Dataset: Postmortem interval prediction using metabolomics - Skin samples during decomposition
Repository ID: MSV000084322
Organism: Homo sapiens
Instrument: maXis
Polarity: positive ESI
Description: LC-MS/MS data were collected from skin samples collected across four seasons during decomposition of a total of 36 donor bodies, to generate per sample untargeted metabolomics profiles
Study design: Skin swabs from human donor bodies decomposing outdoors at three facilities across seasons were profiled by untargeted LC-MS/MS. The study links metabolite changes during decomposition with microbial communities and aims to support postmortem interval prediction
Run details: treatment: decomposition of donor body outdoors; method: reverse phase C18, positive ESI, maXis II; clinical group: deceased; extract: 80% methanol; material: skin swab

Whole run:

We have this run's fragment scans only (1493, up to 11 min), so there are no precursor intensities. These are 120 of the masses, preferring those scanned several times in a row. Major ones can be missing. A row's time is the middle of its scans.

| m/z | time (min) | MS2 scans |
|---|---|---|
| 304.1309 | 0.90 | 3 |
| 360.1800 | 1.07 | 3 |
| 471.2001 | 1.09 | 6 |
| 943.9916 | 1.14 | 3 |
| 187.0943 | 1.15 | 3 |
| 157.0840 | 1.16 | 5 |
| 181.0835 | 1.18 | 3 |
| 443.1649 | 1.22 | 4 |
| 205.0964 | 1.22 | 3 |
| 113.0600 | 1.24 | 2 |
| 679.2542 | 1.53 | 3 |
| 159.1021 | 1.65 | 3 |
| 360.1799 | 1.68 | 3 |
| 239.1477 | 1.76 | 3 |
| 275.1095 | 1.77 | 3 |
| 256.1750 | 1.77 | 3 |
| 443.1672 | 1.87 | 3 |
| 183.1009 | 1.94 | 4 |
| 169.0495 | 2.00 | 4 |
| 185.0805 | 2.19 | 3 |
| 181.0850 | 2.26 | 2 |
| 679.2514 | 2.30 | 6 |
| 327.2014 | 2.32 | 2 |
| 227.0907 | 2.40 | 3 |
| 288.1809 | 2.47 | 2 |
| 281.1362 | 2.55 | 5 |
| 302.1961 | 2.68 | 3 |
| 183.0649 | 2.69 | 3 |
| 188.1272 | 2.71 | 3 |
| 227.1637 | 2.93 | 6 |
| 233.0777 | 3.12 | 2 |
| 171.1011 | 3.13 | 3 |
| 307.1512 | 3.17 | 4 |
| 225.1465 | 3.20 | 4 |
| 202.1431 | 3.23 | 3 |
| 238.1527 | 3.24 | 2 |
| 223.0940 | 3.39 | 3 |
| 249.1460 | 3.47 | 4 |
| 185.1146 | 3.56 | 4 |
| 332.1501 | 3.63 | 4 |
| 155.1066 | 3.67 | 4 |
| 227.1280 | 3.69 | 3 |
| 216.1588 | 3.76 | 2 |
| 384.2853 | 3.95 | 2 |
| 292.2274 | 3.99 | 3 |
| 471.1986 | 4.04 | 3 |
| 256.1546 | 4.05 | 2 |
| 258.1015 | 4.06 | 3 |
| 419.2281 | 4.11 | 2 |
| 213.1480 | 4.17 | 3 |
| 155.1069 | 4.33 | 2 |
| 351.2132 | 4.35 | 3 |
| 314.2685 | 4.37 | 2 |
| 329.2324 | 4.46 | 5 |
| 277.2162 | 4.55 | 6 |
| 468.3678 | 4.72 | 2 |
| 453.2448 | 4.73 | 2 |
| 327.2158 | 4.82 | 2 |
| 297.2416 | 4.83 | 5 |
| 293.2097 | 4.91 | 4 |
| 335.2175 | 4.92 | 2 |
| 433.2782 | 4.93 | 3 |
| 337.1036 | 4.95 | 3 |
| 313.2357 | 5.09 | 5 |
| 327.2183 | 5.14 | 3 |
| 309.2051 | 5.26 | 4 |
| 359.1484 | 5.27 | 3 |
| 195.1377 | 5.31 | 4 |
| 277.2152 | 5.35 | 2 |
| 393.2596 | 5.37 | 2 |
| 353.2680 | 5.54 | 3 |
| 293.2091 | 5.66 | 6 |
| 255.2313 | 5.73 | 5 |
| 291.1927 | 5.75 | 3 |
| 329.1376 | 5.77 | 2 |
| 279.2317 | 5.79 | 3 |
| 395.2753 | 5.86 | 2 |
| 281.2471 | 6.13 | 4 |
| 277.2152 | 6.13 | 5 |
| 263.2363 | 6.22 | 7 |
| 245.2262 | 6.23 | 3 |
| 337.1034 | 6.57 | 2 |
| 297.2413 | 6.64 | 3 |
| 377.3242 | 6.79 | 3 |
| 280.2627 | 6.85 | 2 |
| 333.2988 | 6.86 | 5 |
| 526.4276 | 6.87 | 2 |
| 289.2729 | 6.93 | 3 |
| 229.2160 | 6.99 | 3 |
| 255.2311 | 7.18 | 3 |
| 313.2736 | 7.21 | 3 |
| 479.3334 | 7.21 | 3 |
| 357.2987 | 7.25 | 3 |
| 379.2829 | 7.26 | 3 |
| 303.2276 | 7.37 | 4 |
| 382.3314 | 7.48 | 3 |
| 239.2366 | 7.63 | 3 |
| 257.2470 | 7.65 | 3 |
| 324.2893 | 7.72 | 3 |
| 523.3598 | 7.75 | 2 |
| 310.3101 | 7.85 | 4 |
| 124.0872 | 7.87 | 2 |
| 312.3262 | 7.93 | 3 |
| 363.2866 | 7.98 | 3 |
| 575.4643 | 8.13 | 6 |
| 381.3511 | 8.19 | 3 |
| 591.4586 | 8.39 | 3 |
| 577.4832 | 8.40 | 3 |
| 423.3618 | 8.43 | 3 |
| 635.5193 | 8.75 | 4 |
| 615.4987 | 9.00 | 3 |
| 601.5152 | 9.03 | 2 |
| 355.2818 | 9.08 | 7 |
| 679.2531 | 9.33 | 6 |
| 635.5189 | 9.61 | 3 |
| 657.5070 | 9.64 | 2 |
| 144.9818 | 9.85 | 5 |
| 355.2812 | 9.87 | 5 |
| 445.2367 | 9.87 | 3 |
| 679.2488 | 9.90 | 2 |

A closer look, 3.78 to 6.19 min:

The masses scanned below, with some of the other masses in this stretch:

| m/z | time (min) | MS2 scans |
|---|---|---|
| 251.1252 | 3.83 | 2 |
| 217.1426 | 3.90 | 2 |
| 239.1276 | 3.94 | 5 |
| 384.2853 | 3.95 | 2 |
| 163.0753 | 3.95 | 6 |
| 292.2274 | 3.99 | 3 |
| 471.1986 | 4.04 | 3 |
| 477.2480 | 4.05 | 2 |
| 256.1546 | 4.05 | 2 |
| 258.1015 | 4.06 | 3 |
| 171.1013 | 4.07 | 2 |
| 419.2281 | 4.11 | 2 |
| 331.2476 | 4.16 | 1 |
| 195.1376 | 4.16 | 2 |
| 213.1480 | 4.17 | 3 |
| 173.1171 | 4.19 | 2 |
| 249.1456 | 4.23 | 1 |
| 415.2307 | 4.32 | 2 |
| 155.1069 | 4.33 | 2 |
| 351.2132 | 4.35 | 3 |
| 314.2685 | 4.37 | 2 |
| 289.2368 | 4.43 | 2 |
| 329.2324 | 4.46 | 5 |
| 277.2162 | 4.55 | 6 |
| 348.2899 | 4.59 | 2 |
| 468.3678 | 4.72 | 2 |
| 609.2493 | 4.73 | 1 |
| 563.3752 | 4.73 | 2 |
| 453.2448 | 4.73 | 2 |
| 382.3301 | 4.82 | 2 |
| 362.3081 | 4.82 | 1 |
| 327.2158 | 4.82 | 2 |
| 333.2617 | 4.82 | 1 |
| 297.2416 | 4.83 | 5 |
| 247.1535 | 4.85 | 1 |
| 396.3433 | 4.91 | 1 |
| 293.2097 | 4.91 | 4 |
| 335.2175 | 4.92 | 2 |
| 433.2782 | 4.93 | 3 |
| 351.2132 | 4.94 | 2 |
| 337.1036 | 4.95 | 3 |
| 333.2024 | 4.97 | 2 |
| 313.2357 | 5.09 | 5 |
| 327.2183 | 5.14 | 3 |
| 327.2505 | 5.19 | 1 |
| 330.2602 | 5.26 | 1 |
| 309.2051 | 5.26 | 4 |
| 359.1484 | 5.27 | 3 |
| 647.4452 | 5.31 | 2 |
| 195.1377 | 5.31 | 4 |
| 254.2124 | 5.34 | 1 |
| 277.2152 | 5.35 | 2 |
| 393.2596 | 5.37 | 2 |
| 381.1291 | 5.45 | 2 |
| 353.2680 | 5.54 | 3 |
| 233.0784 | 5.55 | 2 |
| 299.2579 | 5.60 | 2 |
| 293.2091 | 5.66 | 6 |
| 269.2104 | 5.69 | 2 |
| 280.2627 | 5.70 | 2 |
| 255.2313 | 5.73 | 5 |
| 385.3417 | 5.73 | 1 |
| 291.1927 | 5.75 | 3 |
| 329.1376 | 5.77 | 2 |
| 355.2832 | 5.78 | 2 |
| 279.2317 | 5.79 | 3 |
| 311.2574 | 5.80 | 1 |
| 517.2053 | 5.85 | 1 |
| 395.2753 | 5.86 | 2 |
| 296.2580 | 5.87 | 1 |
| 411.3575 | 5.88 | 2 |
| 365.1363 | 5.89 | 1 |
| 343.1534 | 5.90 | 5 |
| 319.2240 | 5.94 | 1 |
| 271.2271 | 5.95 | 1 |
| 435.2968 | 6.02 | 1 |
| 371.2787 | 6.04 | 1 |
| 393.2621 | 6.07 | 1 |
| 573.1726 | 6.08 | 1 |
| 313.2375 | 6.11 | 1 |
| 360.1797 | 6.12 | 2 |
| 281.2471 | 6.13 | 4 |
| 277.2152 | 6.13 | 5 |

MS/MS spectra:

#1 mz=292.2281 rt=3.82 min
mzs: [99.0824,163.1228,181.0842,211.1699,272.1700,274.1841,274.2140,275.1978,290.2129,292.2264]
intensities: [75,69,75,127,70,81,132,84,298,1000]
Best ion formula, uncertain: C18H30NO2+.

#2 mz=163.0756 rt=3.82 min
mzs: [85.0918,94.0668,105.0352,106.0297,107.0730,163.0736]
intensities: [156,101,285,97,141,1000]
Ion formula C10H11O2+; adduct and structure open. A better scan would help confirm this.

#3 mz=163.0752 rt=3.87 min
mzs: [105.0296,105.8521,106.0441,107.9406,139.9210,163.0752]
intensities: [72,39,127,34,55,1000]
Ion formula C10H11O2+; adduct and structure open. A better scan would help confirm this.

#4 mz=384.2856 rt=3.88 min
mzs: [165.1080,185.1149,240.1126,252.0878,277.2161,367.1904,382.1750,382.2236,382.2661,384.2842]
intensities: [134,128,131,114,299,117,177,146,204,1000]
Formula: undetermined. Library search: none.

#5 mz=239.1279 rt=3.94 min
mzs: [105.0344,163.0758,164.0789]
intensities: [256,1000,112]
Ion C13H19O4+, likely [M+H]+ of C13H18O4; structure open. Estimated probability 1.00. Class: Benzene and substituted derivatives.
Peak formulas, by exact mass:
163.0758 C10H11O2+ (C3H8O2 lost)
105.0344 C7H5O+ (C6H14O3 lost)

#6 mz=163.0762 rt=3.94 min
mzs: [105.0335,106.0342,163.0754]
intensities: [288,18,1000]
Ion formula C10H11O2+; adduct and structure open. A better scan would help confirm this. Estimated probability 0.98.
Peak formulas, by exact mass:
163.0754 C10H11O2+ precursor
105.0335 C7H5O+ (C3H6O lost)
Structure candidates for C10H10O2 [M+H]+, most likely first:
Benzoylacetone, CC(=O)CC(=O)c1ccccc1 (0.44)
Allyl benzoate, C=CCOC(=O)c1ccccc1 (0.09)
something else (0.47)

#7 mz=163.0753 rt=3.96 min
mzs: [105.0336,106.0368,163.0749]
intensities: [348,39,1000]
Ion formula C10H11O2+; adduct and structure open. Possibly formed in the source. Estimated probability 1.00.
Peak formulas, by exact mass:
163.0749 C10H11O2+ precursor
105.0336 C7H5O+ (C3H6O lost)

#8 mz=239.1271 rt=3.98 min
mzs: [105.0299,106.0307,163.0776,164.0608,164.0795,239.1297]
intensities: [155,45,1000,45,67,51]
Ion formula C13H19O4+; adduct and structure open. A better scan would help confirm this. Much of the strong signal is not assigned to this ion.

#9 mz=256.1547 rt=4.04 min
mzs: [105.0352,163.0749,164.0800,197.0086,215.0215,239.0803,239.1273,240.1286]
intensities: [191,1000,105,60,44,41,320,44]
Ion C13H22NO4+, likely [M+NH4]+ of C13H18O4; structure open. Estimated probability 0.95. Class: Benzene and substituted derivatives.
Peak formulas, by exact mass:
239.1273 C13H19O4+ (NH3 lost)
163.0749 C10H11O2+
105.0352 C7H5O+
Structure candidates for C13H18O4 [M+NH4]+, most likely first:
1-(2-hydroxypropoxy)propan-2-yl benzoate, CC(O)COCC(C)OC(=O)c1ccccc1 (0.28)
1-(1-hydroxypropan-2-yloxy)propan-2-yl benzoate, CC(CO)OCC(C)OC(=O)c1ccccc1 (0.09)
2-(2-hydroxypropoxy)propyl benzoate, CC(O)COC(C)COC(=O)c1ccccc1 (0.07)
2-(1-hydroxypropan-2-yloxy)propyl benzoate, CC(CO)OC(C)COC(=O)c1ccccc1 (0.03)
something else (0.53)

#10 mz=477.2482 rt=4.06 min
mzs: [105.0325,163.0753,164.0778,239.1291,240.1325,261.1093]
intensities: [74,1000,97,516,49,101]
Elutes with scan 9, and together they fit one molecule, C13H18O4, as [M+NH4]+ there and [2M+H]+ here. So this ion is probably C26H37O8+.
Peak formulas, by exact mass:
239.1291 C13H19O4+
163.0753 C10H11O2+
105.0325 C7H5O+

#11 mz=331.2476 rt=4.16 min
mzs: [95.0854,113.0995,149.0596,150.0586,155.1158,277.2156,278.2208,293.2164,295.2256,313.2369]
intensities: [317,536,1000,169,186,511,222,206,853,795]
Best ion formula, uncertain: C18H35O5+. Estimated probability 0.80.
Peak formulas, by exact mass:
313.2369 C18H33O4+ (H2O lost)
295.2256 C18H31O3+ (2 H2O lost)
277.2156 C18H29O2+ (3 H2O lost)
149.0596 C9H9O2+
95.0854 C7H11+

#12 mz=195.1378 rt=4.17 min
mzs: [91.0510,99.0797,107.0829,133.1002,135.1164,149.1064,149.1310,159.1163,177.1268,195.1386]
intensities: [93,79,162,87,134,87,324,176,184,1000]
Ion formula C12H19O2+; adduct and structure open. Estimated probability 1.00.
Peak formulas, by exact mass:
195.1386 C12H19O2+ precursor
177.1268 C12H17O+ (H2O lost)
159.1163 C12H15+ (2 H2O lost)
149.1310 C11H17+ (CH2O2 lost)
135.1164 C10H15+ (C2H4O2 lost)
133.1002 C10H13+ (C2H6O2 lost)
99.0797 C6H11O+ (C6H8O lost)

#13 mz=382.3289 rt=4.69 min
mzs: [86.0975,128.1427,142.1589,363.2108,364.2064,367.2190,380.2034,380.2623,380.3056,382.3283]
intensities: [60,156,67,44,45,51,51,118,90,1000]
Low-mass fragments fit 142.1589 C9H20N+, 128.1427 C8H18N+, 86.0975 C5H12N+. Commonly read as 86.0975 (leucine or isoleucine immonium), though other structures fit. Formula: undetermined. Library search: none.

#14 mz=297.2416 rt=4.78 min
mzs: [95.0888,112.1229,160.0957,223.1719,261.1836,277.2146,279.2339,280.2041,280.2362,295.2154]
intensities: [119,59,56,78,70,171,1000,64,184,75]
Ion formula C18H33O3+; adduct and structure open. Estimated probability 0.91.
Peak formulas, by exact mass:
279.2339 C18H31O2+ (H2O lost)
223.1719 C14H23O2+ (C4H10O lost)

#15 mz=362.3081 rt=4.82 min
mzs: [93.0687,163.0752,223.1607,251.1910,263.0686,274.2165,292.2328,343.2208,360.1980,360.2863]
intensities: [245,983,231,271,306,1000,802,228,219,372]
Best ion formula, uncertain: C23H40NO2+. A better scan would help confirm this.

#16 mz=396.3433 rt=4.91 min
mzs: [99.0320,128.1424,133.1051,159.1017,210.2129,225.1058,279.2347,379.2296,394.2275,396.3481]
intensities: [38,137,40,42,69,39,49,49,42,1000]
Low-mass fragments fit 128.1424 C8H18N+. Formula: undetermined. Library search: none.

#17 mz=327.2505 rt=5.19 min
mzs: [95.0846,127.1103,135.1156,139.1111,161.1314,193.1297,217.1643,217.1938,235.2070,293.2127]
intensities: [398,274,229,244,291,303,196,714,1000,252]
Tentatively the lipid MG 16:2 (C19H34O4, [M+H]+). A better scan would help confirm this. Estimated probability 0.65.
Peak formulas, by exact mass:
293.2127 C18H29O3+
235.2070 C16H27O+ (C3H8O3 lost)
217.1938 C16H25+
161.1314 C12H17+
139.1111 C9H15O+ (C10H20O3 lost)
135.1156 C10H15+ (C9H20O4 lost)
127.1103 C8H15O+
95.0846 C7H11+

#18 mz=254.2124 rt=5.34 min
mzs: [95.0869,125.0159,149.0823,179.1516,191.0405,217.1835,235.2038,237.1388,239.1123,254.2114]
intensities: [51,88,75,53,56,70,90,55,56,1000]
Low-mass fragments fit 95.0869 C7H11+. Formula: undetermined. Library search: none.

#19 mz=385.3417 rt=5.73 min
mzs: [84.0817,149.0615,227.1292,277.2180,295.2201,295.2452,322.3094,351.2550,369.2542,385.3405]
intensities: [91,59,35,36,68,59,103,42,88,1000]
Low-mass fragments fit 84.0817 C5H10N+. Commonly read as 84.0817 (lysine or pipecolate immonium), though other structures fit. Formula: undetermined. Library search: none.

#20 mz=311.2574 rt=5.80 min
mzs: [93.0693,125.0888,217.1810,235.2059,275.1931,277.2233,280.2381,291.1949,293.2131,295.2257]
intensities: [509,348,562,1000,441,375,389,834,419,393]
Best ion formula, uncertain: C19H35O3+. Much of the strong signal is not assigned to this ion.

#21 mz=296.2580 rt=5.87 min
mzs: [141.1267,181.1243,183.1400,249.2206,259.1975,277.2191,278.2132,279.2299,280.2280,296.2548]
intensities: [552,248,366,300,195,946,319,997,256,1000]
Tentative formulas, best first: C18H34NO2+ 0.78. Assuming C18H34NO2+: peaks explained: 280.2280 C17H30NO2+, 279.2299 C18H31O2+, 249.2206 C17H29O+, 183.1400 C11H19O2+, 181.1243 C11H17O2+, 141.1267 C9H17O+. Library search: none.

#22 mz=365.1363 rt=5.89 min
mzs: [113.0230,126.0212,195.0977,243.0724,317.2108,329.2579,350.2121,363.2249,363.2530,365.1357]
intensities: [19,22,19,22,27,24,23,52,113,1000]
Ion formula C20H22NaO5+; adduct and structure open. This ion alone may not settle the call.

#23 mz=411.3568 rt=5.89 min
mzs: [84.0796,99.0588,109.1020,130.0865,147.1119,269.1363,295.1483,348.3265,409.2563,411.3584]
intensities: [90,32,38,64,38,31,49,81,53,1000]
Best ion formula, uncertain: C24H47N2O3+. A better scan would help confirm this.

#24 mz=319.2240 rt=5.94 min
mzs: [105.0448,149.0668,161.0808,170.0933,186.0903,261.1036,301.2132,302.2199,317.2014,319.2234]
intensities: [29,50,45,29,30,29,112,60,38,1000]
Ion formula C20H31O3+; adduct and structure open. A better scan would help confirm this.

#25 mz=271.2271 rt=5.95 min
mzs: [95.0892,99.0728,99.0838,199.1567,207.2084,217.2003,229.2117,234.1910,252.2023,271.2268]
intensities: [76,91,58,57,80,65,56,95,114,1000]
Best ion formula, uncertain: C16H31O3+. A better scan would help confirm this.

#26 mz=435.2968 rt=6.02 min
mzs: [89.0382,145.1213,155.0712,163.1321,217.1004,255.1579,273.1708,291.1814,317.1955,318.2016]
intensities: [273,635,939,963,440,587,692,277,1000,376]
Tentatively Bis[2-(2-butoxyethoxy)ethyl] hexandioate, CCCCOCCOCCOC(=O)CCCCC(=O)OCCOCCOCCCC or a related isomer (C22H42O8, [M+H]+). A better scan would help confirm this. Estimated probability 0.54.
Peak formulas, by exact mass:
317.1955 C16H29O6+ (C6H14O2 lost)
291.1814 C14H27O6+ (C8H16O2 lost)
273.1708 C14H25O5+ (C8H18O3 lost)
163.1321 C8H19O3+
155.0712 C8H11O3+
145.1213 C8H17O2+
89.0382 C7H5+
Structure candidates for C22H42O8 [M+H]+, most likely first:
Bis[2-(2-butoxyethoxy)ethyl] hexandioate, CCCCOCCOCCOC(=O)CCCCC(=O)OCCOCCOCCCC (0.25)
CCCCOCCOCCOC(=O)CCCC(CCOCCOCCCC)C(=O)O (0.04)
bis[2-(2-butoxyethoxy)ethyl] 3-methylpentanedioate, CCCCOCCOCCOC(=O)CC(C)CC(=O)OCCOCCOCCCC (0.03)
bis[2-(2-butoxyethoxy)ethyl] 2,3-dimethylbutanedioate, CCCCOCCOCCOC(=O)C(C)C(C)C(=O)OCCOCCOCCCC (0.03)
bis[2-(2-butoxyethoxy)ethyl] 2-ethylbutanedioate, CCCCOCCOCCOC(=O)CC(CC)C(=O)OCCOCCOCCCC (0.03)
something else (0.62)

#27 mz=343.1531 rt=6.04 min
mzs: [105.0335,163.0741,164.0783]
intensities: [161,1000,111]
[M+H]+ of C20H22O5; best candidate, uncertain: Di(propylene glycol) dibenzoate, CC(COCC(C)OC(=O)c1ccccc1)OC(=O)c1ccccc1. A better scan would help confirm this. Estimated probability 0.50.
Peak formulas, by exact mass:
163.0741 C10H11O2+ (C10H12O3 lost)
105.0335 C7H5O+
Structure candidates for C20H22O5 [M+H]+, most likely first:
Di(propylene glycol) dibenzoate, CC(COCC(C)OC(=O)c1ccccc1)OC(=O)c1ccccc1 (0.50)
2-(2-benzoyloxypropoxy)propyl benzoate, CC(COC(=O)c1ccccc1)OCC(C)OC(=O)c1ccccc1 (0.04)
something else (0.46)

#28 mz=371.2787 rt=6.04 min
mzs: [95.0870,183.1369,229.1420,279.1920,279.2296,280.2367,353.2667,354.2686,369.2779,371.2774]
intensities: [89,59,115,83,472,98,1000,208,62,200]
Tentatively the lipid MG 18:2;O (C21H38O5, [M+H]+). Estimated probability 0.56.
Peak formulas, by exact mass:
371.2774 C21H39O5+ precursor
353.2667 C21H37O4+ (H2O lost)
279.2296 C18H31O2+ (C3H8O3 lost)
229.1420 C12H21O4+ (C9H18O lost)
183.1369 C11H19O2+ (C10H20O3 lost)
95.0870 C7H11+

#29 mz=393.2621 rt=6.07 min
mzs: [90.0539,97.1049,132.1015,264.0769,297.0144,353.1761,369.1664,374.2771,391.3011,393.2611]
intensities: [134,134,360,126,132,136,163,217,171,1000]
Appears at about the same time as scan 28, and the two masses fit one molecule, C21H38O5, as [M+H]+ there and [M+Na]+ here. That would make the ion C21H38NaO5+.

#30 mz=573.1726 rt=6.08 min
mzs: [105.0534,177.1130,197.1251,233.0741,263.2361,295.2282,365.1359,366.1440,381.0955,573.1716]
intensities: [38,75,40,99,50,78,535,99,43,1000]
Ion C30H30NaO10+, likely [M+Na]+ of C30H30O10; structure open. A better scan would help confirm this. Estimated probability 0.71.
Peak formulas, by exact mass:
573.1716 C30H30NaO10+ precursor
177.1130 C8H17O4+
105.0534 C4H9O3+
Structure candidates for C30H30O10 [M+Na]+, most likely first:
O=C(OCCOCCOC(=O)c1ccccc1C(=O)OCCOCCOC(=O)c1ccccc1)c1ccccc1 (in silico) (0.13)
something else (0.87)

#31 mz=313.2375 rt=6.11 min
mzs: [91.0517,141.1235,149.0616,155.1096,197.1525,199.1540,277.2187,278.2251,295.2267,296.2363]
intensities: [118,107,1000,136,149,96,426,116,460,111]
Best ion formula, uncertain: C18H33O4+. Much of the strong signal is not assigned to this ion.

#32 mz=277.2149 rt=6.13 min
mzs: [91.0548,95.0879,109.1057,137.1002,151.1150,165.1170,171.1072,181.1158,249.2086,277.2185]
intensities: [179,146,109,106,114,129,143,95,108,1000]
Best ion formula, uncertain: C18H29O2+.

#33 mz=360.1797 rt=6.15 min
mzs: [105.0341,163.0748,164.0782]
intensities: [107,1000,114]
[M+NH4]+ of C20H22O5; best candidate, uncertain: Di(propylene glycol) dibenzoate, CC(COCC(C)OC(=O)c1ccccc1)OC(=O)c1ccccc1. Estimated probability 0.63. Class: Benzene and substituted derivatives.
Peak formulas, by exact mass:
163.0748 C10H11O2+ (C10H15NO3 lost)
105.0341 C7H5O+
Structure candidates for C20H22O5 [M+NH4]+, most likely first:
Di(propylene glycol) dibenzoate, CC(COCC(C)OC(=O)c1ccccc1)OC(=O)c1ccccc1 (0.63)
2-(2-benzoyloxypropoxy)propyl benzoate, CC(COC(=O)c1ccccc1)OCC(C)OC(=O)c1ccccc1 (0.14)
2-(1-benzoyloxypropan-2-yloxy)propyl benzoate, CC(COC(=O)c1ccccc1)OC(C)COC(=O)c1ccccc1 (0.06)
3-(3-benzoyloxypropoxy)propyl benzoate, O=C(OCCCOCCCOC(=O)c1ccccc1)c1ccccc1 (0.04)
something else (0.13)

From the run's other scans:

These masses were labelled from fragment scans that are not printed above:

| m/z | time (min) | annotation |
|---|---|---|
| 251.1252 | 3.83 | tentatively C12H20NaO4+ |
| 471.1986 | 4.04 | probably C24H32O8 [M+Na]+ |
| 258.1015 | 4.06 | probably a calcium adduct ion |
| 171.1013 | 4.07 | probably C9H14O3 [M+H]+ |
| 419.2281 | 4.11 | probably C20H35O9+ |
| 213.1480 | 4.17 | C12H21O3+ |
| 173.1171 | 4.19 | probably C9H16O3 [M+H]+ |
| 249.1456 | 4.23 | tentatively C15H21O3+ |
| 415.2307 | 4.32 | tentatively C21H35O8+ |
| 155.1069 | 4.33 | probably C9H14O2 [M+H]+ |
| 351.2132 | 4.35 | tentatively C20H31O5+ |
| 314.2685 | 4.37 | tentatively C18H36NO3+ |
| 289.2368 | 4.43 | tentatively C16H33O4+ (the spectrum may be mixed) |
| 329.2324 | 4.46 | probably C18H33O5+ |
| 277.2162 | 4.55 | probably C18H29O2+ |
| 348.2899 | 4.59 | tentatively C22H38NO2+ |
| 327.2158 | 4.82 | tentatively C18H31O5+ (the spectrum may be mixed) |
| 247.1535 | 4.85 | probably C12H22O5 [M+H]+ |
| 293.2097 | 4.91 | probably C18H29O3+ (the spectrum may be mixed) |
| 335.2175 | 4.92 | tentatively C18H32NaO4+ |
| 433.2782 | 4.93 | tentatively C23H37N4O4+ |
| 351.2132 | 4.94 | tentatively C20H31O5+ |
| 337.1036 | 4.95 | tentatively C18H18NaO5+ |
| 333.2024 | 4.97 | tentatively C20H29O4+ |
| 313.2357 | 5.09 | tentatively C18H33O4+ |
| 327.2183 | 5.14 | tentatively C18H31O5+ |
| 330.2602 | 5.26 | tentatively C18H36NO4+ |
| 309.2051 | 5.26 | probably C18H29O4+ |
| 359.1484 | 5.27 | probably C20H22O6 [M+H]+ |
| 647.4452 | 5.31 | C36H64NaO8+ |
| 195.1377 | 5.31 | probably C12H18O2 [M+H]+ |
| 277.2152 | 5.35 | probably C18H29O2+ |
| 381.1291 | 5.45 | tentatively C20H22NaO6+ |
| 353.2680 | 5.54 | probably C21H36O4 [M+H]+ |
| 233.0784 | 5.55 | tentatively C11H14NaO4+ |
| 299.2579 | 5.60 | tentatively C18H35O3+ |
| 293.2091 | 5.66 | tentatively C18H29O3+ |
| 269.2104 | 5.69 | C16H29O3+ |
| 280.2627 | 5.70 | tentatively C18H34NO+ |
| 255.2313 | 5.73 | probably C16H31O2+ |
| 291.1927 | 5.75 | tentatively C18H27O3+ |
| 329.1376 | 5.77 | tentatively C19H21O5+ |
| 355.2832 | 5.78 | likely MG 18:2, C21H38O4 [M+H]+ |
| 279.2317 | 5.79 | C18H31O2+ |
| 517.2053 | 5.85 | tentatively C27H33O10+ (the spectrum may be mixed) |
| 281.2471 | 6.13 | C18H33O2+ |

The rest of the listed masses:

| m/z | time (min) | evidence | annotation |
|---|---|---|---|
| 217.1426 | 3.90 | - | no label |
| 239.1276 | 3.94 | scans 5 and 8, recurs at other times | probably C13H18O4 [M+H]+ (perhaps background, or a peak's tail) |
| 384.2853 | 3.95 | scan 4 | no label |
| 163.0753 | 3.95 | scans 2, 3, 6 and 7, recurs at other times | probably C10H11O2+ (perhaps background, or a peak's tail) |
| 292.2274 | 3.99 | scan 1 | tentatively C18H30NO2+ |
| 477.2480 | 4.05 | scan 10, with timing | probably [2M+H]+ of the molecule that gives 256.1546 (C13H18O4) |
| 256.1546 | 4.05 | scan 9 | probably C13H18O4 [M+NH4]+ |
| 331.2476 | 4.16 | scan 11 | tentatively C18H35O5+ |
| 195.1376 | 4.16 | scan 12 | C12H19O2+ |
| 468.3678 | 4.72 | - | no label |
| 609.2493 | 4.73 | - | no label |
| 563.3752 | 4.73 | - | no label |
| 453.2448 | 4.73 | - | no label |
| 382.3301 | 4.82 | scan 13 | no label |
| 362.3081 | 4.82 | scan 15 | tentatively C23H40NO2+ |
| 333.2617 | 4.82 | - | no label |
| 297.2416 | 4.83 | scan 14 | C18H33O3+ |
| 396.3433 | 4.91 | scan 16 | no label |
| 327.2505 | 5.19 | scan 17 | tentatively MG 16:2, C19H34O4 [M+H]+ |
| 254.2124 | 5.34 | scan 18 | no label |
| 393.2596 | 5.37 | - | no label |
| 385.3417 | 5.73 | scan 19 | no label |
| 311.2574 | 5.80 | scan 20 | tentatively C19H35O3+ (the spectrum may be mixed) |
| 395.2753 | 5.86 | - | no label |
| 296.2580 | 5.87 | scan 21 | no label |
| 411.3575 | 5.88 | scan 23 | tentatively C24H47N2O3+ |
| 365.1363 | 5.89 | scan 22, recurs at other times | probably C20H22NaO5+ (perhaps background, or a peak's tail) |
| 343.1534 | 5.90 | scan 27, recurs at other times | tentatively Di(propylene glycol) dibenzoate, C20H22O5 [M+H]+, usually a lab contaminant (perhaps background, or a peak's tail) |
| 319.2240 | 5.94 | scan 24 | probably C20H31O3+ |
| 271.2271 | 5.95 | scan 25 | tentatively C16H31O3+ |
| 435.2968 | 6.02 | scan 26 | tentatively Bis[2-(2-butoxyethoxy)ethyl] hexandioate or an isomer, C22H42O8 [M+H]+, usually a lab contaminant |
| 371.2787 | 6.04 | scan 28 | tentatively MG 18:2;O, C21H38O5 [M+H]+ |
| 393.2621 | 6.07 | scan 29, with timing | probably [M+Na]+ of the molecule that gives 371.2787 (tentatively MG 18:2;O) |
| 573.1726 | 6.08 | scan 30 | probably C30H30O10 [M+Na]+ |
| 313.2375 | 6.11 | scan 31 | tentatively C18H33O4+ (the spectrum may be mixed) |
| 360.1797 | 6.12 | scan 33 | tentatively Di(propylene glycol) dibenzoate, C20H22O5 [M+NH4]+, usually a lab contaminant |
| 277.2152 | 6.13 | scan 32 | tentatively C18H29O2+ |

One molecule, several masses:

- At 4.05 min, 2 masses probably come from one molecule, C13H18O4: 256.1546 [M+NH4]+ and 477.2480 [2M+H]+.
- At 6.04 min, 2 masses probably come from one molecule, tentatively MG 18:2;O (C21H38O5): 371.2787 [M+H]+ and 393.2621 [M+Na]+.